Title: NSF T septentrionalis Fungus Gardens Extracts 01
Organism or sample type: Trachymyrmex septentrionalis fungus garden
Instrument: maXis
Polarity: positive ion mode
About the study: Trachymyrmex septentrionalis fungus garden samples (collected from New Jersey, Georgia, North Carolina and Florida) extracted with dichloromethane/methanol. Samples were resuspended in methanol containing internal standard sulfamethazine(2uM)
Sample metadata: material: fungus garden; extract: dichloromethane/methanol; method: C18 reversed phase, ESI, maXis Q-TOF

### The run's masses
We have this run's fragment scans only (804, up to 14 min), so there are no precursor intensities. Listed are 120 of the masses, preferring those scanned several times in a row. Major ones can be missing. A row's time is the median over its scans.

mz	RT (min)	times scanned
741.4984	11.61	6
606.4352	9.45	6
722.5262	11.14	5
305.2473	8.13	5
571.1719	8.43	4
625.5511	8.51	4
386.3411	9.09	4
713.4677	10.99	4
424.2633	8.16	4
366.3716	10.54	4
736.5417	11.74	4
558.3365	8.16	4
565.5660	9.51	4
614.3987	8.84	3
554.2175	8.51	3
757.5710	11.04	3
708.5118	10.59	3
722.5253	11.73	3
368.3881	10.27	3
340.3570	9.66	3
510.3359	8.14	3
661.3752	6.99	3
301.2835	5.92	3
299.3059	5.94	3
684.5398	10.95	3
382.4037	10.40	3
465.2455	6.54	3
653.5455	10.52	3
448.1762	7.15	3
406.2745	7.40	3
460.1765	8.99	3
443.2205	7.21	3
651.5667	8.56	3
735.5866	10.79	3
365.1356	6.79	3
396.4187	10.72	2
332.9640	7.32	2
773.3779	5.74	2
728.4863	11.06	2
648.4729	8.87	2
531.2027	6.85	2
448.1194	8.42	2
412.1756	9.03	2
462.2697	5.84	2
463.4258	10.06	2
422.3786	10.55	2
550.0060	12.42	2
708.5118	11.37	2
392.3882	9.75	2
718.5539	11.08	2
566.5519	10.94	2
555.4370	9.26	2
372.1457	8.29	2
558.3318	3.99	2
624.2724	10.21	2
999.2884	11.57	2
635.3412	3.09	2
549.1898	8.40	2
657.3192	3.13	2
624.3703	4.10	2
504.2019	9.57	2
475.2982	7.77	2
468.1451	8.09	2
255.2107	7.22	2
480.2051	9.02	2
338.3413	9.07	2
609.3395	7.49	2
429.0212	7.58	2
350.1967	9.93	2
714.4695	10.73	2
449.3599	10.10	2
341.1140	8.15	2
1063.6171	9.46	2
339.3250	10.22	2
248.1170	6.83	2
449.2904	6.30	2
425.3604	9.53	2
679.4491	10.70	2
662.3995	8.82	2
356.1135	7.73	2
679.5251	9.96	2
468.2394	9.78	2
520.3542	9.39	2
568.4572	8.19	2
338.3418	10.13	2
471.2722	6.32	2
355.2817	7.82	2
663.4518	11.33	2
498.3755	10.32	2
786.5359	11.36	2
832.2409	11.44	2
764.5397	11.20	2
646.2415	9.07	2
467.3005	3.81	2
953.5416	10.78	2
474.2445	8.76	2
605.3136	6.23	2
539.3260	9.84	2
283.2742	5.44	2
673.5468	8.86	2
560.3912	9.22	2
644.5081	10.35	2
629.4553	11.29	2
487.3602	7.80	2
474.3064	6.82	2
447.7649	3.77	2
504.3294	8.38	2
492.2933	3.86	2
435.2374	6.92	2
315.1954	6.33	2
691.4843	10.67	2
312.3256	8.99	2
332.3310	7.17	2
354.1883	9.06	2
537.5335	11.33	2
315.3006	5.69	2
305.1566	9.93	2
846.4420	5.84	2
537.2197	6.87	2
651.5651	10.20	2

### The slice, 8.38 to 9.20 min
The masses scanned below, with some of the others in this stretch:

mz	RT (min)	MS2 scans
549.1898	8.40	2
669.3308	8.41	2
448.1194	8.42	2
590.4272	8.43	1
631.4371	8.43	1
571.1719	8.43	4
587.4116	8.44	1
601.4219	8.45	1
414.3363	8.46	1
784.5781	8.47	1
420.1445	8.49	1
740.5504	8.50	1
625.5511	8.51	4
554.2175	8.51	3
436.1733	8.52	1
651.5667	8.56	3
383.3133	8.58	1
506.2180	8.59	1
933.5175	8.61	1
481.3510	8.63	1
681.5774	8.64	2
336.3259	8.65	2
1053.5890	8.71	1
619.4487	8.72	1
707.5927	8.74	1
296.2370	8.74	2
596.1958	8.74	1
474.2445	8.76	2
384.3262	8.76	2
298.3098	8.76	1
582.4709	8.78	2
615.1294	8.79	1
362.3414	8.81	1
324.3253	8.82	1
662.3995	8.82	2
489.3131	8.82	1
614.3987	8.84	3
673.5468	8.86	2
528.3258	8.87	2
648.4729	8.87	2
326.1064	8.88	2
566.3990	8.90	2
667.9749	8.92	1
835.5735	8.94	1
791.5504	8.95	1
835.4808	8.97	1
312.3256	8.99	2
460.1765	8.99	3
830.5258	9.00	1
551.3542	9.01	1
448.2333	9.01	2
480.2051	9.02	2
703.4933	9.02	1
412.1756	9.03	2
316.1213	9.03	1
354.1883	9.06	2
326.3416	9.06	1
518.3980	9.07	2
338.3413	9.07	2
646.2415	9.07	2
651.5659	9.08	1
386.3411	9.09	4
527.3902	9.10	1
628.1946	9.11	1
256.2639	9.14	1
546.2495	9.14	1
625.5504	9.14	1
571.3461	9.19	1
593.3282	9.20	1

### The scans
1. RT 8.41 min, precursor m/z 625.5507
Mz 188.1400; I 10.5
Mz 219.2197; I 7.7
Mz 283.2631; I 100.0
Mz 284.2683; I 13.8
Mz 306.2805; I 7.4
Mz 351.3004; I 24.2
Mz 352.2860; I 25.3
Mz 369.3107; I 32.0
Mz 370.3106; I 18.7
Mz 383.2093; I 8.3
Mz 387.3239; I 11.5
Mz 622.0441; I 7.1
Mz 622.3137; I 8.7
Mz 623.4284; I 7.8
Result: Best ion formula, uncertain: C37H73N2O5+.
Fragment ions: m/z 283.2631 C18H35O2+ | m/z 351.3004 C21H39N2O2+ | m/z 352.2860 C21H38NO3+ | m/z 369.3107 C21H41N2O3+
Possible structures for C37H72N2O5 [M+H]+ (probability): CCCCCCCCCCCCCCCC(=O)OC(CCCCCCCCCCCCC)CC(=O)NC(CCCN)C(=O)O (0.10) | CCCCCCCCCCCCCCCC(=O)OC(CCCCCCCC)CCCCCCC(=O)NC(CCCN)C(=O)O (0.03) | CCCCCCCCCCCCCCCC(=O)OC(CCCCCCCCCCCCCC)C(=O)NC(CCCN)C(=O)O (0.03) | other (0.84)

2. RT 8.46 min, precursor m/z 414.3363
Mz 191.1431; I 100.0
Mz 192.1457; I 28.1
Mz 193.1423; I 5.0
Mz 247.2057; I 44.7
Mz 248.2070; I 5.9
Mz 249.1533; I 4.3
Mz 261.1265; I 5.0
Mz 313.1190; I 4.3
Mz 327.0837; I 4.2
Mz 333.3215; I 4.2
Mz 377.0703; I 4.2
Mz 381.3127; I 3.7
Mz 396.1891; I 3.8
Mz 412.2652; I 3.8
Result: Best ion formula, uncertain: C27H44NO2+. A better scan would help confirm this.
Fragment ions: m/z 191.1431 C13H19O+ | m/z 247.2057 C17H27O+ (loss of C10H17NO)

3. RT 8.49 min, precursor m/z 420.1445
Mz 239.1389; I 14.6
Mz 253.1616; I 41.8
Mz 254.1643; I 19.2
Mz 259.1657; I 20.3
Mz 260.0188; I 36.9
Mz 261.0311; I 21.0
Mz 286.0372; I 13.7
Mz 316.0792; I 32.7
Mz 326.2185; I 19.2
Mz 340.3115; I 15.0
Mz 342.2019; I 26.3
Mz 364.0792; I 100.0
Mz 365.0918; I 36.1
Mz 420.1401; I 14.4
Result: Best ion formula, uncertain: C25H26NOS2+. A better scan would help confirm this.

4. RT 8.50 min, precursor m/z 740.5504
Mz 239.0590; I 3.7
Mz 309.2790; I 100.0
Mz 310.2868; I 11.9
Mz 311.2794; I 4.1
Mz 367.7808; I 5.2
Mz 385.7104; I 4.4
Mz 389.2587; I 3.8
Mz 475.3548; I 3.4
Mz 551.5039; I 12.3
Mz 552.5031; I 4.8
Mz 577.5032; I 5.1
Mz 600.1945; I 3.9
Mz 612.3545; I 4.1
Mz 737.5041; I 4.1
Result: Best ion formula, uncertain: C38H78NO12+.
Fragment ions: m/z 309.2790 C20H37O2+ | m/z 551.5039 C35H67O4+ | m/z 577.5032 C33H69O7+ (loss of C5H9NO5)

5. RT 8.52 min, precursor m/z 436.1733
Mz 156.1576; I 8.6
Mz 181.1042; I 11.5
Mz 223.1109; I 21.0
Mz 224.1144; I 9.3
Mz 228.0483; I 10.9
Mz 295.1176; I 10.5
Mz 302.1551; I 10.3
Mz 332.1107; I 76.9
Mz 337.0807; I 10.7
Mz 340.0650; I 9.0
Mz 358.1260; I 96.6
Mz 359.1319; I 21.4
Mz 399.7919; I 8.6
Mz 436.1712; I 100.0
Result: Best ion formula, uncertain: C29H26NOS+.
Fragment ions: m/z 181.1042 C11H17S+ | m/z 223.1109 C16H15O+ | m/z 228.0483 C13H10NOS+ | m/z 302.1551 C21H20NO+ (loss of C8H6S) | m/z 332.1107 C21H18NOS+ (loss of C8H8) | m/z 358.1260 C23H20NOS+ (loss of C6H6) | m/z 436.1712 precursor

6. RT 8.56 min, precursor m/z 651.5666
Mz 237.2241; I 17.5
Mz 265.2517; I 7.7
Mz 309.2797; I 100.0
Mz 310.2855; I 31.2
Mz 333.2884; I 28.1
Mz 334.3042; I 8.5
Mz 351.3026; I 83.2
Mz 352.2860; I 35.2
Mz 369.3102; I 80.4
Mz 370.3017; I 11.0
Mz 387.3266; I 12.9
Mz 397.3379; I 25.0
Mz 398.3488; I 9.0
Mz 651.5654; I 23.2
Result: Likely formula C39H74N2O5 ([M+H]+, ion C39H75N2O5+). Class: Carboxylic acids and derivatives. A better scan would help confirm this.
Fragment ions: m/z 265.2517 C18H33O+ | m/z 309.2797 C20H37O2+ | m/z 333.2884 C21H37N2O+ | m/z 351.3026 C26H39+ | m/z 352.2860 C21H38NO3+ | m/z 369.3102 C21H41N2O3+ | m/z 651.5654 precursor
Possible structures for C39H74N2O5 [M+H]+ (probability): CCCCCCCCC=CCCCCCCCC(=O)OC(CCCCCCCCCCCCC)CC(=O)NC(CCCN)C(=O)O (in silico) (0.08) | CCCCCCCCC=CCCCCCCCC(=O)OC(CCCCCCCC)CCCCCCC(=O)NC(CCCN)C(=O)O (0.07) | other (0.85)

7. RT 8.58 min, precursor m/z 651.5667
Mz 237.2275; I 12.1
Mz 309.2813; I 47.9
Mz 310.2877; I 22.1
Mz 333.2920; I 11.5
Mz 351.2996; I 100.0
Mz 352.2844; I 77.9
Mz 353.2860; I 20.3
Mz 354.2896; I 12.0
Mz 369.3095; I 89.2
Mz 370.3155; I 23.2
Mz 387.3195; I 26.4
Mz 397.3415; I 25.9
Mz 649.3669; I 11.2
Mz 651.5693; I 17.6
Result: Likely formula C39H74N2O5 ([M+H]+, ion C39H75N2O5+). Class: Carboxylic acids and derivatives.
Fragment ions: m/z 351.2996 C21H39N2O2+ | m/z 352.2844 C21H38NO3+ | m/z 369.3095 C21H41N2O3+ | m/z 387.3195 C21H43N2O4+ | m/z 397.3415 C23H45N2O3+ | m/z 651.5693 precursor
Possible structures for C39H74N2O5 [M+H]+ (probability): CCCCCCCCC=CCCCCCCCC(=O)OC(CCCCCCCCCCCCC)CC(=O)NC(CCCN)C(=O)O (in silico) (0.08) | CCCCCCCCC=CCCCCCCCC(=O)OC(CCCCCCCC)CCCCCCC(=O)NC(CCCN)C(=O)O (0.07) | other (0.85)

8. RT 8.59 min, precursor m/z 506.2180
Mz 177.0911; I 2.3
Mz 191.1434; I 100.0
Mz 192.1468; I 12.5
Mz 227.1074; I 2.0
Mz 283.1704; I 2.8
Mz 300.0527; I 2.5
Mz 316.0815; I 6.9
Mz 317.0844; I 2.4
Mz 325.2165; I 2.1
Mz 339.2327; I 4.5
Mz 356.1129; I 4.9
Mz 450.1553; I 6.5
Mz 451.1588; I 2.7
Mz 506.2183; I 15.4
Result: Best ion formula, uncertain: C30H36NO2S2+.
Fragment ions: m/z 191.1434 C13H19O+ | m/z 316.0815 C17H18NOS2+ (loss of C13H18O) | m/z 339.2327 C23H31O2+ (loss of C7H5NS2) | m/z 356.1129 C20H22NOS2+ (loss of C10H14O) | m/z 450.1553 C26H28NO2S2+ (loss of C4H8) | m/z 506.2183 precursor

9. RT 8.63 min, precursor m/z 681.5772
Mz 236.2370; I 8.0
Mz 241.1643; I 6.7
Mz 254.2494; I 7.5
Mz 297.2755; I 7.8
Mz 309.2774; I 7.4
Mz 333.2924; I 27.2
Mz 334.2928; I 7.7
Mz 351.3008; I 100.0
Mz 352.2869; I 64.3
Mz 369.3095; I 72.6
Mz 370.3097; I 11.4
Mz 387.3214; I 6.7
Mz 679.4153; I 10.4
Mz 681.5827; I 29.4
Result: Best ion formula, uncertain: C40H77N2O6+.
Fragment ions: m/z 236.2370 C16H30N+ | m/z 309.2774 C20H37O2+ | m/z 351.3008 C21H39N2O2+ | m/z 352.2869 C24H36N2+• | m/z 369.3095 C21H41N2O3+ | m/z 370.3097 C25H40NO+ | m/z 387.3214 C21H43N2O4+ | m/z 681.5827 precursor

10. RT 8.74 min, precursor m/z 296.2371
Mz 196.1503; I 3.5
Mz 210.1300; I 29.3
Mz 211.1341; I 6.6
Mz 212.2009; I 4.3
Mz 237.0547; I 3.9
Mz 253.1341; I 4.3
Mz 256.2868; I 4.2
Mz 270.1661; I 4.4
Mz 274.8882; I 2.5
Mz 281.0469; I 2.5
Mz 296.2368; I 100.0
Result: Composition C21H30N+; not identified further. A better scan would help confirm this.

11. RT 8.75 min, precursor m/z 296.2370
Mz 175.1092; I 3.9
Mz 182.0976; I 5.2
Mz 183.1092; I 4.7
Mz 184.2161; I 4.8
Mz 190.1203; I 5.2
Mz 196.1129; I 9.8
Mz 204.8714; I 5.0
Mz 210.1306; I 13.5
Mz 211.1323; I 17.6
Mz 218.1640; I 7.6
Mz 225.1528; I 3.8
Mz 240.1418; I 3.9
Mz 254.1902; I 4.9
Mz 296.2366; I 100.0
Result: Likely formula C21H29N ([M+H]+, ion C21H30N+).

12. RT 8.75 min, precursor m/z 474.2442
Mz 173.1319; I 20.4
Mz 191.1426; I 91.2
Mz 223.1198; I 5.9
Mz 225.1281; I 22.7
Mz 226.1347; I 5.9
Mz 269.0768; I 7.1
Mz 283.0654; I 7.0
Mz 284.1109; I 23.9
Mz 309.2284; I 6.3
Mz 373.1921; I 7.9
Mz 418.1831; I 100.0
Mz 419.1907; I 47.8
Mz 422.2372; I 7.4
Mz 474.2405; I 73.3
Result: Losses from the precursor: C4H8 to 418.1831. Ranked ion formulas (unconfirmed): C21H36N3O9+, score 0.21.

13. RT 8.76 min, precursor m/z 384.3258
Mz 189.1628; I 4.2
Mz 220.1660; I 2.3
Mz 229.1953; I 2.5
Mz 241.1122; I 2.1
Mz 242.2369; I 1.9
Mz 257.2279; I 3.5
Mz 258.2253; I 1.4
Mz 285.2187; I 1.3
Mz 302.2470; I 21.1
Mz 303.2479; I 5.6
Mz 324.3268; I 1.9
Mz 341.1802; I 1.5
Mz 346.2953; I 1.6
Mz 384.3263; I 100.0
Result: Best ion formula, uncertain: C26H42NO+.
Fragment ions: m/z 189.1628 C14H21+ (loss of C12H21NO) | m/z 229.1953 C17H25+ (loss of C9H17NO) | m/z 302.2470 C20H32NO+ (loss of C6H10) | m/z 384.3263 precursor
Possible structures for C26H41NO [M+H]+ (probability): C=CC1(C)CCC=C2C1CCC1C(C)(C(=O)NC3CCCCC3)CCCC21C (0.08) | C=CC1(C)CC=C2C(CCC3C(C)(C(=O)NC4CCCCC4)CCCC23C)C1 (0.07) | other (0.85)

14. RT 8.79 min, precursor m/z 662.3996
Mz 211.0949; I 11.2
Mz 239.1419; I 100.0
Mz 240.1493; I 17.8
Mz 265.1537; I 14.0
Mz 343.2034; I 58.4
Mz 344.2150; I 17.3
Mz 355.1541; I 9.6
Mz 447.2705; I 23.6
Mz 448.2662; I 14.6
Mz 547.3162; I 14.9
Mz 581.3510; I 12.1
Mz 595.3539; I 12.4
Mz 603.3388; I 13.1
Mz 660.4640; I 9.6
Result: Tentatively Enniatin B, CC(C)C1OC(=O)C(C(C)C)N(C)C(=O)C(C(C)C)OC(=O)C(C(C)C)N(C)C(=O)C(C(C)C)OC(=O)C(C(C)C)N(C)C1=O (C33H57N3O9, [M+Na]+). A better scan would help confirm this.
Fragment ions: m/z 239.1419 C17H19O+ | m/z 240.1493 C15H18N3+ | m/z 265.1537 C14H21N2O3+ | m/z 344.2150 C14H31N3NaO5+ | m/z 355.1541 C21H23O5+ | m/z 581.3510 C29H52NNaO9+• | m/z 595.3539 C29H52N2NaO9+ (loss of C4H5N) | m/z 603.3388 C31H50NNaO9+•
Possible structures for C33H57N3O9 [M+Na]+ (probability): Enniatin B, CC(C)C1OC(=O)C(C(C)C)N(C)C(=O)C(C(C)C)OC(=O)C(C(C)C)N(C)C(=O)C(C(C)C)OC(=O)C(C(C)C)N(C)C1=O (0.53) | Verticilide B1, CCCCCC1OC(=O)C(C)N(C)C(=O)C(CCCCC)OC(=O)C(C)N(C)C(=O)C(CCCCC)OC(=O)C(C)N(C)C1=O (0.03) | other (0.44)

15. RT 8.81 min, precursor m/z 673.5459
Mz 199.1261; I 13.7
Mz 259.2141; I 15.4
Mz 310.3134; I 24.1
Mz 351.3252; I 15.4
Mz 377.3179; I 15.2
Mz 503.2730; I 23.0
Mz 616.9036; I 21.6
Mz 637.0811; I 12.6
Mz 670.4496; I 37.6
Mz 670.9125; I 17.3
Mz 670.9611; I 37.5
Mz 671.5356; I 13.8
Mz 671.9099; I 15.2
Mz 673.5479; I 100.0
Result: Best ion formula, uncertain: C39H74N2NaO5+. This ion alone may not settle the call. Much of the strong signal is not assigned to this ion.

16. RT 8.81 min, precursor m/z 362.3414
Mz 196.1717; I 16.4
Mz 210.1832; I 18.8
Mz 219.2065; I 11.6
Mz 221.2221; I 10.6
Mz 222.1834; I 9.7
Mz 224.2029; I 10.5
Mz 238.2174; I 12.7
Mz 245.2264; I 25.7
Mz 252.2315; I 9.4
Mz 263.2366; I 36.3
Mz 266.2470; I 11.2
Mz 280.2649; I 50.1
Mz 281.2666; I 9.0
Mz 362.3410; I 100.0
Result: Best ion formula, uncertain: C24H44NO+. A better scan would help confirm this.

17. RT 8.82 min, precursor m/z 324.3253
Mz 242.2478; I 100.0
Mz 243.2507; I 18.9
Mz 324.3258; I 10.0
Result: Likely formula C21H41NO ([M+H]+, ion C21H42NO+).
Fragment ions: m/z 242.2478 C15H32NO+ (loss of C6H10) | m/z 324.3258 precursor
Possible structures for C21H41NO [M+H]+ (probability): CCCCCCCCCCCCCCC(=O)NC1CCCCC1 (in silico) (0.10) | other (0.90)

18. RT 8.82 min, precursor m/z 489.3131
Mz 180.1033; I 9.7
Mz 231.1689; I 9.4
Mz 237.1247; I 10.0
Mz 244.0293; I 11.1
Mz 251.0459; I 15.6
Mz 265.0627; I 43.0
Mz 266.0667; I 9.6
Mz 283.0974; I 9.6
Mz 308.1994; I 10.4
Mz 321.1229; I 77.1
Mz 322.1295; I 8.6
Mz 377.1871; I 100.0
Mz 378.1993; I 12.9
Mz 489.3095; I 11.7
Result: Best ion formula, uncertain: C29H46O4P+. A better scan would help confirm this.
Fragment ions: m/z 237.1247 C10H22O4P+ | m/z 251.0459 C12H12O4P+ | m/z 265.0627 C13H14O4P+ | m/z 377.1871 C21H30O4P+ (loss of C8H16) | m/z 489.3095 precursor

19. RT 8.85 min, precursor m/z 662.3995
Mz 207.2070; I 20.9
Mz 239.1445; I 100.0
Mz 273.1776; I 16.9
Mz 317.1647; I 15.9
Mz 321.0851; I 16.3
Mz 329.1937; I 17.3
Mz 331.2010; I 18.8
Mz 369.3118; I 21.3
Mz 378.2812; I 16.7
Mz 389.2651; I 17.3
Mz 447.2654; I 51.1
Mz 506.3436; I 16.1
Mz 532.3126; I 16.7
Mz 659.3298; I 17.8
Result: Best ion formula, uncertain: C33H57N3NaO9+. A better scan would help confirm this.
Fragment ions: m/z 273.1776 C11H26N2NaO4+ | m/z 317.1647 C21H21N2O+ | m/z 329.1937 C15H30NaO6+ | m/z 331.2010 C19H27N2O3+ | m/z 447.2654 C19H40N2NaO8+

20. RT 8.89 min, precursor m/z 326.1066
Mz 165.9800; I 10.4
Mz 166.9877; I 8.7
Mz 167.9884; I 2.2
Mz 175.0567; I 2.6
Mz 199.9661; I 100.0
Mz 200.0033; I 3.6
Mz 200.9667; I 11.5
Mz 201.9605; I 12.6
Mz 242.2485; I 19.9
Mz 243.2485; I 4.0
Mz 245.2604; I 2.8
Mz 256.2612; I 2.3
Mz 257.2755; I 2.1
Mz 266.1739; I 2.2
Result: Best ion formula, uncertain: C16H24NS3+.
Fragment ions: m/z 199.9661 C7H6NS3+ (loss of C9H18)

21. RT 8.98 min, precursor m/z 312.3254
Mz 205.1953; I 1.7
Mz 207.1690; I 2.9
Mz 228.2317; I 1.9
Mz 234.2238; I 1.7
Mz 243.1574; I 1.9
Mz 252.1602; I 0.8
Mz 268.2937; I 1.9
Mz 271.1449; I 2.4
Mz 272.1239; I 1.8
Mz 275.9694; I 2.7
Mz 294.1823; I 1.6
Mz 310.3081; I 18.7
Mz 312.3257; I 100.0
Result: Composition C20H42NO+; not identified further. A better scan would help confirm this.

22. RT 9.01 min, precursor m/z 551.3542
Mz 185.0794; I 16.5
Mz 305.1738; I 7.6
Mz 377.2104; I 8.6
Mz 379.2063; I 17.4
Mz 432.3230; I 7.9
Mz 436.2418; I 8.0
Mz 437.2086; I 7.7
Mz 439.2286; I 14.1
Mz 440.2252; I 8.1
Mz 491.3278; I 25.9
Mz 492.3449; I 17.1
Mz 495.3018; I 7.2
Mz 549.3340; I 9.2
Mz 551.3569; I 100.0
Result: Best ion formula, uncertain: C29H52NaO8+.

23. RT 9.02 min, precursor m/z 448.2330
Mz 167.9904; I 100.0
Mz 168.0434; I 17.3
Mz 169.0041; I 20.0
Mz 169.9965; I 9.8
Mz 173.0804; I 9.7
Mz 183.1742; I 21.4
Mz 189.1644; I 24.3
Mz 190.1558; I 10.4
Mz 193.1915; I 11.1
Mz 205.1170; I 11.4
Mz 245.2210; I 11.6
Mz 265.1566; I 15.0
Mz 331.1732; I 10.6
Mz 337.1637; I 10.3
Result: Likely formula C25H37NO2S2 ([M+H]+, ion C25H38NO2S2+). A better scan would help confirm this.
Fragment ions: m/z 168.0434 C11H6NO+ | m/z 183.1742 C12H23O+ | m/z 189.1644 C14H21+ | m/z 331.1732 C20H27O2S+ (loss of C5H11NS) | m/z 337.1637 C19H29OS2+ (loss of C6H9NO)
Possible structures for C25H37NO2S2 [M+H]+ (probability): CCCCCCC(O)CC=CCCCCCCCC(=O)Sc1nc2ccccc2s1 (in silico) (0.14) | other (0.86)

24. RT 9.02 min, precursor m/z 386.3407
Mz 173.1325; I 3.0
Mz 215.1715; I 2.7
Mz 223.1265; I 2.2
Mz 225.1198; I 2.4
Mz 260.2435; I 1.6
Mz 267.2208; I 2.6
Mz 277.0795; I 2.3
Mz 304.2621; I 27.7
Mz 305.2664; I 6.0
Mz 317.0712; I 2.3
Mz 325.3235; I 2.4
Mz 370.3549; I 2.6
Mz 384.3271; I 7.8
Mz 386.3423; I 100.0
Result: Best ion formula, uncertain: C26H44NO+. A better scan would help confirm this.
Fragment ions: m/z 173.1325 C13H17+ | m/z 304.2621 C20H34NO+ (loss of C6H10) | m/z 386.3423 precursor

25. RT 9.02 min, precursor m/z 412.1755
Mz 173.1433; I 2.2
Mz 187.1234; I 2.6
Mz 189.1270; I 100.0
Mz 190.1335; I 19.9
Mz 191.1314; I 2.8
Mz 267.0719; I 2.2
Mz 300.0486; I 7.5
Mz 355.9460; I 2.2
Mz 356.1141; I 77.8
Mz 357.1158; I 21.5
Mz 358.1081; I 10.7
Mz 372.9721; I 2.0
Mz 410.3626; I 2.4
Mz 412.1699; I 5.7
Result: Reads as metal adduct ion.

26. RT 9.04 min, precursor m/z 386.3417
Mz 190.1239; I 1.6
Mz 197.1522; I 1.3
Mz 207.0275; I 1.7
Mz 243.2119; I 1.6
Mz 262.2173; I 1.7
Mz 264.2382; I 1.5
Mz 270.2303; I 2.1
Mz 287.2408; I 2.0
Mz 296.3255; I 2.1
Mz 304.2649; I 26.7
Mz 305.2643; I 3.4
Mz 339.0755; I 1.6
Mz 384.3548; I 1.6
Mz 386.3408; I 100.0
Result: Best ion formula, uncertain: C26H44NO+. A better scan would help confirm this.

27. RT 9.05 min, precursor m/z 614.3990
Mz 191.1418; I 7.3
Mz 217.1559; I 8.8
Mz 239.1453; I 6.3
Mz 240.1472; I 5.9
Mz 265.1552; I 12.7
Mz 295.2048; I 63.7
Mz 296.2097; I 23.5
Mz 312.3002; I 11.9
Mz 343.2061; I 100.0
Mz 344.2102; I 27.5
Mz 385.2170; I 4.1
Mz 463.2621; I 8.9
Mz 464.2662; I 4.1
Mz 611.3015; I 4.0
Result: Best ion formula, uncertain: C43H52NO2+.
Fragment ions: m/z 295.2048 C21H27O+ | m/z 343.2061 C25H27O+ | m/z 385.2170 C27H29O2+ | m/z 463.2621 C33H35O2+ (loss of C10H17N)

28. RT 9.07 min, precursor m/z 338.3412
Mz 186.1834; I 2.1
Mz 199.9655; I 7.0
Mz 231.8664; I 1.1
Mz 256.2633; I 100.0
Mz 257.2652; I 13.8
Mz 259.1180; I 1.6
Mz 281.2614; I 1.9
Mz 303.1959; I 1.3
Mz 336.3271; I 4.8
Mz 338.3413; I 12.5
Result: Composition C22H44NO+; not identified further. A better scan would help confirm this.
Fragment ions: m/z 256.2633 C16H34NO+ (loss of C6H10) | m/z 338.3413 precursor
Possible structures for C22H43NO [M+H]+ (probability): N-cyclohexylhexadecanamide, CCCCCCCCCCCCCCCC(=O)NC1CCCCC1 (0.34) | other (0.66)

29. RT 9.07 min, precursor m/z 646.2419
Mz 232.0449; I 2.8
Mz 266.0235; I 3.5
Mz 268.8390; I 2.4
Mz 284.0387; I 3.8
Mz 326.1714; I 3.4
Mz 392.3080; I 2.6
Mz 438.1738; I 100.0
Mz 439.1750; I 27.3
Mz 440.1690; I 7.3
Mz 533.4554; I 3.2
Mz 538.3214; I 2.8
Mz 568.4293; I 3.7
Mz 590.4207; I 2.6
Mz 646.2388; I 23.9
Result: Ranked ion formulas (unconfirmed): C31H40N3O10S+, score 0.11.

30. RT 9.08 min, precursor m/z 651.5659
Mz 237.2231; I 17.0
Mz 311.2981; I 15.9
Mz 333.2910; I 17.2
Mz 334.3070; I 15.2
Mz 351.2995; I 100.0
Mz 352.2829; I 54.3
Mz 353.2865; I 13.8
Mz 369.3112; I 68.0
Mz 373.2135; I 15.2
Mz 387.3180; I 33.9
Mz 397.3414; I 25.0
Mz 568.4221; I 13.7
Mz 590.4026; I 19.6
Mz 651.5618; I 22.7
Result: Best ion formula, uncertain: C39H75N2O5+.
Fragment ions: m/z 333.2910 C21H37N2O+ | m/z 351.2995 C21H39N2O2+ | m/z 352.2829 C21H38NO3+ | m/z 369.3112 C21H41N2O3+ | m/z 397.3414 C23H45N2O3+ | m/z 651.5618 precursor
Possible structures for C39H74N2O5 [M+H]+ (probability): CCCCCCCCC=CCCCCCCCC(=O)OC(CCCCCCCC)CCCCCCC(=O)NC(CCCN)C(=O)O (0.14) | CCCCCC=CC(CCCCCCC(=O)NC(CCCN)C(=O)O)OC(=O)CCCCCCCCCCCCCCCCCC (0.04) | other (0.82)

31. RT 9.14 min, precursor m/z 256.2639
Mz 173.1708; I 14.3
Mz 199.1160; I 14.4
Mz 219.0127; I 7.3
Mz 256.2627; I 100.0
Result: Best ion formula, uncertain: C16H34NO+.

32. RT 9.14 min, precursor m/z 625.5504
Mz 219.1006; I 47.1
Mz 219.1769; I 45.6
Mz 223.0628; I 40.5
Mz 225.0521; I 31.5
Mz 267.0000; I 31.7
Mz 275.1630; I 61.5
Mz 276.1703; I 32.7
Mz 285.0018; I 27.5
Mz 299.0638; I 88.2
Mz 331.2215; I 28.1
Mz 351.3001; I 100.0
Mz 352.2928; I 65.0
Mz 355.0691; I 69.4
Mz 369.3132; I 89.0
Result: Best ion formula, uncertain: C37H73N2O5+.

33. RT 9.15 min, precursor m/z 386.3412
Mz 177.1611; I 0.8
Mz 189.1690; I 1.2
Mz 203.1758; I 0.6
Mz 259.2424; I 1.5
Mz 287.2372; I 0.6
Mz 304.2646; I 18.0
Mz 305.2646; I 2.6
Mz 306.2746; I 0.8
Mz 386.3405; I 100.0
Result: Likely formula C26H43NO ([M+H]+, ion C26H44NO+).
Fragment ions: m/z 259.2424 C19H31+ (loss of C7H13NO) | m/z 304.2646 C20H34NO+ (loss of C6H10) | m/z 386.3405 precursor
Possible structures for C26H43NO [M+H]+ (probability): CC1CCC2C(CCC3C2CCC2(C)C(C(=O)NC4CCCCC4)CCC32)C1 (0.05) | CCC1(C)CC=C2C(CCC3C(C)(C(=O)NC4CCCCC4)CCCC23C)C1 (in silico) (0.05) | C=C1CCC2C(CC)(CCC3C(C)(C(=O)NC4CCCCC4)CCCC23C)C1 (0.03) | other (0.87)

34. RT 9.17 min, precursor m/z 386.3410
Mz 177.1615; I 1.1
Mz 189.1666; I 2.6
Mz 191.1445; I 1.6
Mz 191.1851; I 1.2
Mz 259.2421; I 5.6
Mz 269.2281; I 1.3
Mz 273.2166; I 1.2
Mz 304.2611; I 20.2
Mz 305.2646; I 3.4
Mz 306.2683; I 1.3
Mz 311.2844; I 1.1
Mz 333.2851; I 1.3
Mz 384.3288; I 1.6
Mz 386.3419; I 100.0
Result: Best ion formula, uncertain: C26H44NO+.

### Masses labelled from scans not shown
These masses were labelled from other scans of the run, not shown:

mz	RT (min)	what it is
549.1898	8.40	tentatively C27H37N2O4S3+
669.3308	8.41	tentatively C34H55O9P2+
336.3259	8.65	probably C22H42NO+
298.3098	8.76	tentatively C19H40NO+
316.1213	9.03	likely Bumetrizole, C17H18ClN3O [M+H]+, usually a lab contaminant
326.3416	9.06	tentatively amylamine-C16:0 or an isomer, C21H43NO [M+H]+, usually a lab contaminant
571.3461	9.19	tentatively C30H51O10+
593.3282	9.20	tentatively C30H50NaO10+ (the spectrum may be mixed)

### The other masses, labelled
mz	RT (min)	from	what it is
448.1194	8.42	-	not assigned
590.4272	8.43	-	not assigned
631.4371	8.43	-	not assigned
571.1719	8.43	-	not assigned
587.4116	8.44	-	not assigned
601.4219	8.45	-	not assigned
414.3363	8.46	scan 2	tentatively C27H44NO2+
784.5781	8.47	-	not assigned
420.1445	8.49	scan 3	tentatively C25H26NOS2+
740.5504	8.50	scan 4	tentatively C38H78NO12+
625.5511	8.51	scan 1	tentatively C37H73N2O5+
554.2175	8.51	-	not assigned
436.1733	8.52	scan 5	tentatively C29H26NOS+
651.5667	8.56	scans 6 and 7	probably C39H74N2O5 [M+H]+
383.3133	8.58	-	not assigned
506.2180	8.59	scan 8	tentatively C30H36NO2S2+
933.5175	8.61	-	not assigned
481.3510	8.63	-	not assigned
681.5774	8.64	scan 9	tentatively C40H77N2O6+
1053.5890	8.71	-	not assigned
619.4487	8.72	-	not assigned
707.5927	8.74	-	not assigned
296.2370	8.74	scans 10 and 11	probably C21H29N [M+H]+
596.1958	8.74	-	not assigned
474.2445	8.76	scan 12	not assigned
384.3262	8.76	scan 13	tentatively C26H42NO+
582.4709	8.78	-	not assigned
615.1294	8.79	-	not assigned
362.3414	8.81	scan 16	tentatively C24H44NO+
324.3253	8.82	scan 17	probably C21H41NO [M+H]+
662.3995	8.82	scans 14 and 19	tentatively Enniatin B, C33H57N3O9 [M+Na]+
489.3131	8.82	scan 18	tentatively C29H46O4P+
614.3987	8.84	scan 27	tentatively C43H52NO2+
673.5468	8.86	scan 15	tentatively C39H74N2NaO5+ (the spectrum may be mixed)
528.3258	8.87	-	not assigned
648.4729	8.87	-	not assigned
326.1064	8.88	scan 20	tentatively C16H24NS3+
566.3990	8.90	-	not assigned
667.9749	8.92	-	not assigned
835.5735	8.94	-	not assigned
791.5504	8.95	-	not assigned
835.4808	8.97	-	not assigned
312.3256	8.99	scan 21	probably C20H42NO+
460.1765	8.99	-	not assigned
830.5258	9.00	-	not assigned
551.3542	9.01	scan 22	tentatively C29H52NaO8+
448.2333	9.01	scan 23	probably C25H37NO2S2 [M+H]+
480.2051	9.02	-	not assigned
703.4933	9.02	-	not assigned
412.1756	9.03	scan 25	probably a metal adduct ion
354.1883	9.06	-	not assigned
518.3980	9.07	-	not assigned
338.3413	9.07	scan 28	probably C22H44NO+
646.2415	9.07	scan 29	not assigned
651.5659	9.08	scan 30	tentatively C39H75N2O5+
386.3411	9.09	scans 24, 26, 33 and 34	probably C26H43NO [M+H]+
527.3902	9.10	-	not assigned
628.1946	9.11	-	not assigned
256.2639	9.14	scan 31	tentatively C16H34NO+
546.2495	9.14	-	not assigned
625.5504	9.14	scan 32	tentatively C37H73N2O5+